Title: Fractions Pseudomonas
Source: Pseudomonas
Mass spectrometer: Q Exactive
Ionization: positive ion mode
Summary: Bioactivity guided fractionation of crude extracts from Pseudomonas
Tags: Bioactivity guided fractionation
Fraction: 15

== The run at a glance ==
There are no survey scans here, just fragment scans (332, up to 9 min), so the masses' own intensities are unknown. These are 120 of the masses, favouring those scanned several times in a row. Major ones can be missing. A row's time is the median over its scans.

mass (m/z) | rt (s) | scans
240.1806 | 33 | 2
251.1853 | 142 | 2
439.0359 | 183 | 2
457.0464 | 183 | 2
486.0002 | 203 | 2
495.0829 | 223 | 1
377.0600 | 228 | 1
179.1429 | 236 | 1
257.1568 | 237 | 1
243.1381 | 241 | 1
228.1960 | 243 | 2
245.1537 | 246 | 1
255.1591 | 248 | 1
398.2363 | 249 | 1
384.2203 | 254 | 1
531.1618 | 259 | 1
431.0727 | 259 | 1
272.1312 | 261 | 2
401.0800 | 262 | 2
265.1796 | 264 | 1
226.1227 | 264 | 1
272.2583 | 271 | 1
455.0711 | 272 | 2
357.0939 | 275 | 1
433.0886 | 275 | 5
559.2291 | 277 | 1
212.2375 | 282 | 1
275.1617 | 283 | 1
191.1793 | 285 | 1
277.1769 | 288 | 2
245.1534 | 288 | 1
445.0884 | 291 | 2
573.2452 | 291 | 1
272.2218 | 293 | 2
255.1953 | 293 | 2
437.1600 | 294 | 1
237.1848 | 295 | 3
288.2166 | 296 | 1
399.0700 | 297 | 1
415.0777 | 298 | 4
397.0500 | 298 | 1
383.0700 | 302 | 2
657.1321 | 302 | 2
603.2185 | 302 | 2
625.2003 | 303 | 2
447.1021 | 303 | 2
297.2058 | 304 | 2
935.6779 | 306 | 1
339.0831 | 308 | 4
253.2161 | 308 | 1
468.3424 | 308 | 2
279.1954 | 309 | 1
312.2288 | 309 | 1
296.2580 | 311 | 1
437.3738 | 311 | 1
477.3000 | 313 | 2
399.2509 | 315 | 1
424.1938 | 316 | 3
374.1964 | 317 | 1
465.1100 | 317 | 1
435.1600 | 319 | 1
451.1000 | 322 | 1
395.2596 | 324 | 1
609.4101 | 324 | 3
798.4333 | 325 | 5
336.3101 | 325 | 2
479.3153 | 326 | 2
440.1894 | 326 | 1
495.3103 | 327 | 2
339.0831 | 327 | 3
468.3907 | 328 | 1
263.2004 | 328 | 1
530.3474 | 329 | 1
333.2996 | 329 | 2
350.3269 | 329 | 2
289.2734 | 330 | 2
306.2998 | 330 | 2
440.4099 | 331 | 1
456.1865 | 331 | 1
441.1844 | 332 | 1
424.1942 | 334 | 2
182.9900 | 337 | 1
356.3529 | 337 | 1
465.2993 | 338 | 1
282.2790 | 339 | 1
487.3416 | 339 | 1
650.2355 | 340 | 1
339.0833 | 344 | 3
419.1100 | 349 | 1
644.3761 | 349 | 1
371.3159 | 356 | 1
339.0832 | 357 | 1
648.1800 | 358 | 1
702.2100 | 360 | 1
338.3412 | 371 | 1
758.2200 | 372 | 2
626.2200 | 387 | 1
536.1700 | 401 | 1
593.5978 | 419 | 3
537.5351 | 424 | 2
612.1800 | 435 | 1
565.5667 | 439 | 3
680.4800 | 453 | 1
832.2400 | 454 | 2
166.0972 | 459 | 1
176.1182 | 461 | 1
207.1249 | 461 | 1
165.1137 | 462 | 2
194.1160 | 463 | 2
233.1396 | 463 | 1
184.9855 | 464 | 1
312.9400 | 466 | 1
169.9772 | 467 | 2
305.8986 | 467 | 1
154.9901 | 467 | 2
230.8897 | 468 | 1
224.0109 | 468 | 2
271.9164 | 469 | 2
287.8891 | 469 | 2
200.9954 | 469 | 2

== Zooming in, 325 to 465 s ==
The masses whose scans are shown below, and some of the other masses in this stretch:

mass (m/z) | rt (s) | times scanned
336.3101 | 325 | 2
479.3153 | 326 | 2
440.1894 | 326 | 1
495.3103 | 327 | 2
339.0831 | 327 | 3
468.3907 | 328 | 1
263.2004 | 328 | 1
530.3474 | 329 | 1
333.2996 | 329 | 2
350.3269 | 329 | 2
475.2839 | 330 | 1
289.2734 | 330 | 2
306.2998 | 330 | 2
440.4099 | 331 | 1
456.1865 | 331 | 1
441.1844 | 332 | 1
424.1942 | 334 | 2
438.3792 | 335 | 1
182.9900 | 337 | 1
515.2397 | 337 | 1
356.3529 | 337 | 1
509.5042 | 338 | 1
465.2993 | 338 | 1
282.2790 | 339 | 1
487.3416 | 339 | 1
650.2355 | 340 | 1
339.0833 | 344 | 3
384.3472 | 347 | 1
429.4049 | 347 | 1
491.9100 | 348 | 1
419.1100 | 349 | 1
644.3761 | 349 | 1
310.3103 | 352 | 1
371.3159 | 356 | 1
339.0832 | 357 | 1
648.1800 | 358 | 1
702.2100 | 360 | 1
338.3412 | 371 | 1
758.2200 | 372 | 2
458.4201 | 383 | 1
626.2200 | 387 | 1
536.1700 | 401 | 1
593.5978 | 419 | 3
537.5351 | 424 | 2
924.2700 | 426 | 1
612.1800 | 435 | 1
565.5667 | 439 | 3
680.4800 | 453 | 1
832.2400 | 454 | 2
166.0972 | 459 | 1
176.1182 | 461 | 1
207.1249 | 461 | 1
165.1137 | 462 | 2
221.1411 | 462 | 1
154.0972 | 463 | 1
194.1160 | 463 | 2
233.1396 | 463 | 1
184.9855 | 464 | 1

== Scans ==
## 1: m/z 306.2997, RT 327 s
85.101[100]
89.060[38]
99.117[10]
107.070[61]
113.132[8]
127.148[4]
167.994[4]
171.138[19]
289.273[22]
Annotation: Fragments: 107.070 C4H11O3+, 85.101 C6H13+. Ion C17H40NO3+, likely [M+NH4]+ of C17H36O3; structure open. Class: Organooxygen compounds.
Structure candidates for C17H36O3 [M+NH4]+, most likely first:
- 2-(2-tridecoxyethoxy)ethanol, CCCCCCCCCCCCCOCCOCCO: 0.16
- 2-[2-(11-methyldodecoxy)ethoxy]ethanol, CC(C)CCCCCCCCCCOCCOCCO: 0.08
- CCC(C)CCCCCCCCCOCCOCCO (in silico): 0.03
- not listed: 0.73

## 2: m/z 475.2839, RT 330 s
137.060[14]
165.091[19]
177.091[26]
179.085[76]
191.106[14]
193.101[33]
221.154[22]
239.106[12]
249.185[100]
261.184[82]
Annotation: Tentative composition C31H39O4+. Another ion of the same compound would help confirm this.

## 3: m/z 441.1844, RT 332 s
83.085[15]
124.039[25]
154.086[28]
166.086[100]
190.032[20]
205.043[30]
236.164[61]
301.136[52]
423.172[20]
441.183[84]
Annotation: Fragments: 301.136 C17H21N2OS+, 236.164 C14H22NO2+, 205.043 C10H9N2OS+, 166.086 C9H12NO2+, 154.086 C8H12NO2+, 124.039 C6H6NO2+. Ion C24H29N2O4S+, likely [M+H]+ of C24H28N2O4S; structure open.

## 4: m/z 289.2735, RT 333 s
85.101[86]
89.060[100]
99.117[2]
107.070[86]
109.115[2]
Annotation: Appears at about the same time as scan 1, and the two masses fit one molecule, C17H36O3, as [M+NH4]+ there and [M+H]+ here. The ion is then C17H37O3+.

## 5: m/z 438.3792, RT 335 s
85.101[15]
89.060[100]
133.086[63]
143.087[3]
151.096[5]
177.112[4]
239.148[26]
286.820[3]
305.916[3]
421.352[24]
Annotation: Fragment formulas: 421.352 C23H49O6+, 239.148 C10H23O6+. Ion C23H52NO6+, likely [M+NH4]+ of C23H48O6; structure open. Class: Organooxygen compounds.

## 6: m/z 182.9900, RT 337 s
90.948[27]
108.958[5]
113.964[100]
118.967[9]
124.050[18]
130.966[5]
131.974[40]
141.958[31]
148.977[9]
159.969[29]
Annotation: Reads as inorganic or metal-containing ion.

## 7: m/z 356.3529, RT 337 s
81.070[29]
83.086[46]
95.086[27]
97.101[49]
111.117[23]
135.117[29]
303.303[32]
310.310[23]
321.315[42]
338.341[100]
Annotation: Peaks explained: 338.341 C22H44NO+, 97.101 C7H13+. Ion formula C22H46NO2+; adduct and structure open. Class: Fatty Acyls.

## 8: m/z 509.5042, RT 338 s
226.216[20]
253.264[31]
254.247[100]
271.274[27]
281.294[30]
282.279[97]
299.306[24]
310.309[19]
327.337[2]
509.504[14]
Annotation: Peaks explained: 282.279 C18H36NO+, 254.247 C16H32NO+, 253.264 C16H33N2+. Ion C32H65N2O2+, likely [M+H]+ of C32H64N2O2; structure open. Class: Fatty Acyls.
Structure candidates for C32H64N2O2 [M+H]+, most likely first:
- N-[2-(tetradecanoylamino)ethyl]hexadecanamide, CCCCCCCCCCCCCCCC(=O)NCCNC(=O)CCCCCCCCCCCCC: 0.50
- not listed: 0.50

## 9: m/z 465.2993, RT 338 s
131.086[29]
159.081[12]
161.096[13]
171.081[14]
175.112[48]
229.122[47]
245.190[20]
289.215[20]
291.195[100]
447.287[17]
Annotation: Assigned ions: 291.195 C18H27O3+, 229.122 C15H17O2+, 175.112 C12H15O+. Formula only (level 4): ion C30H41O4+; adduct uncertain.

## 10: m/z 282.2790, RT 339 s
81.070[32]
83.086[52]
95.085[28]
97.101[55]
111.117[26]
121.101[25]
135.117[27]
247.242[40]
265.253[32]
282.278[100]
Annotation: Ion formula C18H36NO+; adduct and structure open. Class: Fatty Acyls.

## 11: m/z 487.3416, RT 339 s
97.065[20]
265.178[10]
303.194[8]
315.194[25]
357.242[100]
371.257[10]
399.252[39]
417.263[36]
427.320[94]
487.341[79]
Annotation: Ion formula C30H47O5+; adduct and structure open.

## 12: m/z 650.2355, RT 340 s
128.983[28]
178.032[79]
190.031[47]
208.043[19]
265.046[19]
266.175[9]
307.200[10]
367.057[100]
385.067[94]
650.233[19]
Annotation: Candidate ion formulas, none certain: C36H37NNaO9+ 0.18. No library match.

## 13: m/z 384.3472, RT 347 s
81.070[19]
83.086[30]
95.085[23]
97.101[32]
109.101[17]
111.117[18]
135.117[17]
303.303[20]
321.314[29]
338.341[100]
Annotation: Ion C23H46NO3+, likely [M+H]+ of C23H45NO3; structure open.
Structure candidates for C23H45NO3 [M+H]+, most likely first:
- 23-amino-23-oxotricosanoic acid, NC(=O)CCCCCCCCCCCCCCCCCCCCCC(=O)O: 0.14
- not listed: 0.86

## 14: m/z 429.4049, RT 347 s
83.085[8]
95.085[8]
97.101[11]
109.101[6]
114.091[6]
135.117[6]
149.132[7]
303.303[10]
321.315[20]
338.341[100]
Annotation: Neutral losses: C3H9NO2 to 338.341. Peaks explained: 338.341 C22H44NO+, 321.315 C22H41O+, 303.303 C22H39+, 97.101 C7H13+, 95.085 C7H11+, 83.085 C6H11+. Tentative composition C25H53N2O3+.

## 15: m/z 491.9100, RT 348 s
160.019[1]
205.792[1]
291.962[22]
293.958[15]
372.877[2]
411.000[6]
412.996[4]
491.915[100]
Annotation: Reads as inorganic or metal-containing ion.

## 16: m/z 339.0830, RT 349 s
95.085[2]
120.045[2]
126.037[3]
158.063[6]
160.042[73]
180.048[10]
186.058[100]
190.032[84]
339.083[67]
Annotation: Tentative: Pyochelin Methyl Ester (C15H18N2O3S2, [M+H]+), COC(=O)C1CSC(C2CSC(c3ccccc3O)=N2)N1C, or a close isomer. Compound class: Carboxylic acids and derivatives.

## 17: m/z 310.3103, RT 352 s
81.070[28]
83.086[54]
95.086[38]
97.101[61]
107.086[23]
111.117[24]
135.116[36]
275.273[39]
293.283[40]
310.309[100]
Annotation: Neutral losses: NH3 to 293.283, H2O + NH3 to 275.273. Ion C20H40NO+, likely [M+H]+ of C20H39NO; structure open.

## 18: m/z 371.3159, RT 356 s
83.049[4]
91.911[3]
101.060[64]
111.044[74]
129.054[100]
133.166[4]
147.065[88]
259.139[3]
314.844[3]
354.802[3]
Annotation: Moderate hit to Di(2-ethylhexyl) adipate, CCCCC(CC)COC(=O)CCCCC(=O)OCC(CC)CCCC; C22H42O4 as [M+H]+. The formula is firmer than the structure. (Fatty Acyls)

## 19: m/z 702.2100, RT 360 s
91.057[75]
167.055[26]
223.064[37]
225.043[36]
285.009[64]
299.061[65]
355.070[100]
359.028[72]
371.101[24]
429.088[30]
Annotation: Reads as siloxane background ion.

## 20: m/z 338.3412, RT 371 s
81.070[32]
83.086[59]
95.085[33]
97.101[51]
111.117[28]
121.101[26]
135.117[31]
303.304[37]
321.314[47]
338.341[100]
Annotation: Peaks explained: 97.101 C7H13+, 83.086 C6H11+. Ion formula C22H44NO+; adduct and structure open. Class: Fatty Acyls. Possibly formed in the source.

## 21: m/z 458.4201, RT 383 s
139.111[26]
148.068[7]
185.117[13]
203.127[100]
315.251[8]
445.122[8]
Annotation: Ion C27H56NO4+, likely [M+NH4]+ of C27H52O4; structure open. Class: Fatty Acyls.

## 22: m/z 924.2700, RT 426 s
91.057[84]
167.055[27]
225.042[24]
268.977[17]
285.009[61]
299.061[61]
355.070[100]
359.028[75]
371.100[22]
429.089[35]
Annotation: Reads as siloxane background ion.

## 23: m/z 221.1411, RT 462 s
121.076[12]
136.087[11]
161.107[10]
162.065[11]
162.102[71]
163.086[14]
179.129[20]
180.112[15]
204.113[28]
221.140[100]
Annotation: Low-mass fragments fit 162.102 C9H12N3+, 161.107 C10H13N2+, 136.087 C7H10N3+, 121.076 C7H9N2+. No formula scored well. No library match.

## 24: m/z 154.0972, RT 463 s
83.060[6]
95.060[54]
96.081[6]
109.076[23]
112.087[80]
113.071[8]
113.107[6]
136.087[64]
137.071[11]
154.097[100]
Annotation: Neutral losses: NH3 to 137.071, H2O to 136.087, C2H2O to 112.087, CH3NO to 109.076. [M+H]+ of C7H11N3O; best candidate, uncertain: N-Acetylhistamine, CC(=O)NCCc1c[nH]cn1.
Structure candidates for C7H11N3O [M+H]+, most likely first:
- N-Acetylhistamine, CC(=O)NCCc1c[nH]cn1: 0.58
- not listed: 0.42

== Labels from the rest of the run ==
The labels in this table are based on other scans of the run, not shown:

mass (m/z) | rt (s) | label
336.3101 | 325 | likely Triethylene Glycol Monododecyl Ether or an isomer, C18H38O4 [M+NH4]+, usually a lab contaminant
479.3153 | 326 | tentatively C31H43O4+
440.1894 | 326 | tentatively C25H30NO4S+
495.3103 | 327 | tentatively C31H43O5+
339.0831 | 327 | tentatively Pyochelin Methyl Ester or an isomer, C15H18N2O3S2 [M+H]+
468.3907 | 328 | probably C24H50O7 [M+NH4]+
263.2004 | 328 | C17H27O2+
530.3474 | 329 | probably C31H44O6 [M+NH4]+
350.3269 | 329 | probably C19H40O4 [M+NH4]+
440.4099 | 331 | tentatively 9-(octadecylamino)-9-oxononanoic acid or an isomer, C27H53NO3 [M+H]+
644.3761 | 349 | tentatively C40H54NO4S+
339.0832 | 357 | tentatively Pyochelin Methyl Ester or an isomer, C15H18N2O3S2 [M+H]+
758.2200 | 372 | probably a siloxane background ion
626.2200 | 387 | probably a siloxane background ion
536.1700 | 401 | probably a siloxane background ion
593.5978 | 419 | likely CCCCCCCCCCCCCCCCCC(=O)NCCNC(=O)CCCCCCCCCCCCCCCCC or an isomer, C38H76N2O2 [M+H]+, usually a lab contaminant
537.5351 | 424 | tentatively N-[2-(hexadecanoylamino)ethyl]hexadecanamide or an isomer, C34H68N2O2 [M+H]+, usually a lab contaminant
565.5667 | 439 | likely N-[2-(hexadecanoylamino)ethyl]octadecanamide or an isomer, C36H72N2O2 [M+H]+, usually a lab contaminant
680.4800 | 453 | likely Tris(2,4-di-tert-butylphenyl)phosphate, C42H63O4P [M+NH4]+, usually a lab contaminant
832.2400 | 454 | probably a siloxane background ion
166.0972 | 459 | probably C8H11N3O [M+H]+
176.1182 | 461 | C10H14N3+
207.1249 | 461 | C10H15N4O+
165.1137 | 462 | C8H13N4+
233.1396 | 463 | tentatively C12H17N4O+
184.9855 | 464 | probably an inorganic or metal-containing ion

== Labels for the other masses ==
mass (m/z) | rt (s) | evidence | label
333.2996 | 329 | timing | probably [M+H]+ of the molecule that gives 350.3269 (C19H40O4)
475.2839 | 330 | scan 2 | tentatively C31H39O4+
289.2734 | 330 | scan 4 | probably C17H36O3 [M+H]+
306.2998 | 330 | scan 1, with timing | probably [M+NH4]+ of the molecule that gives 289.2734 (C17H36O3)
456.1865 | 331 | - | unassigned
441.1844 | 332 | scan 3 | probably C24H28N2O4S [M+H]+
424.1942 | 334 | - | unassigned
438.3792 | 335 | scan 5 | probably C23H48O6 [M+NH4]+
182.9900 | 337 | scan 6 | probably an inorganic or metal-containing ion
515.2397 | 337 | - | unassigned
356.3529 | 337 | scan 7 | C22H46NO2+
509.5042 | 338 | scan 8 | probably C32H64N2O2 [M+H]+
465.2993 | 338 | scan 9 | C30H41O4+
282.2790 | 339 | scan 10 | C18H36NO+
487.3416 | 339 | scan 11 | C30H47O5+
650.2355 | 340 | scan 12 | unassigned
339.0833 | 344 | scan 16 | tentatively Pyochelin Methyl Ester or an isomer, C15H18N2O3S2 [M+H]+
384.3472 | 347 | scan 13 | probably C23H45NO3 [M+H]+
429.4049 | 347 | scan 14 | tentatively C25H53N2O3+
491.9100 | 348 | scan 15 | probably an inorganic or metal-containing ion
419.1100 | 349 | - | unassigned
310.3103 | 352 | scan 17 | probably C20H39NO [M+H]+
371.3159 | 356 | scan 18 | tentatively Di(2-ethylhexyl) adipate or an isomer, C22H42O4 [M+H]+, usually a lab contaminant
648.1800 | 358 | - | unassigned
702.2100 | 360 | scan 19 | probably a siloxane background ion
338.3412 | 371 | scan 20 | C22H44NO+
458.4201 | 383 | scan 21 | probably C27H52O4 [M+NH4]+
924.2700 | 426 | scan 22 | probably a siloxane background ion
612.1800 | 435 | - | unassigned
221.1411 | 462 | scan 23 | unassigned
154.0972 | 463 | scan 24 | tentatively N-Acetylhistamine, C7H11N3O [M+H]+
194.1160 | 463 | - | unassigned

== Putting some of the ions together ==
- At 329 s, 2 masses probably come from one molecule, C19H40O4: 350.3269 [M+NH4]+ and 333.2996 [M+H]+.
- At 330 s, 2 masses probably come from one molecule, C17H36O3: 289.2734 [M+H]+ and 306.2998 [M+NH4]+.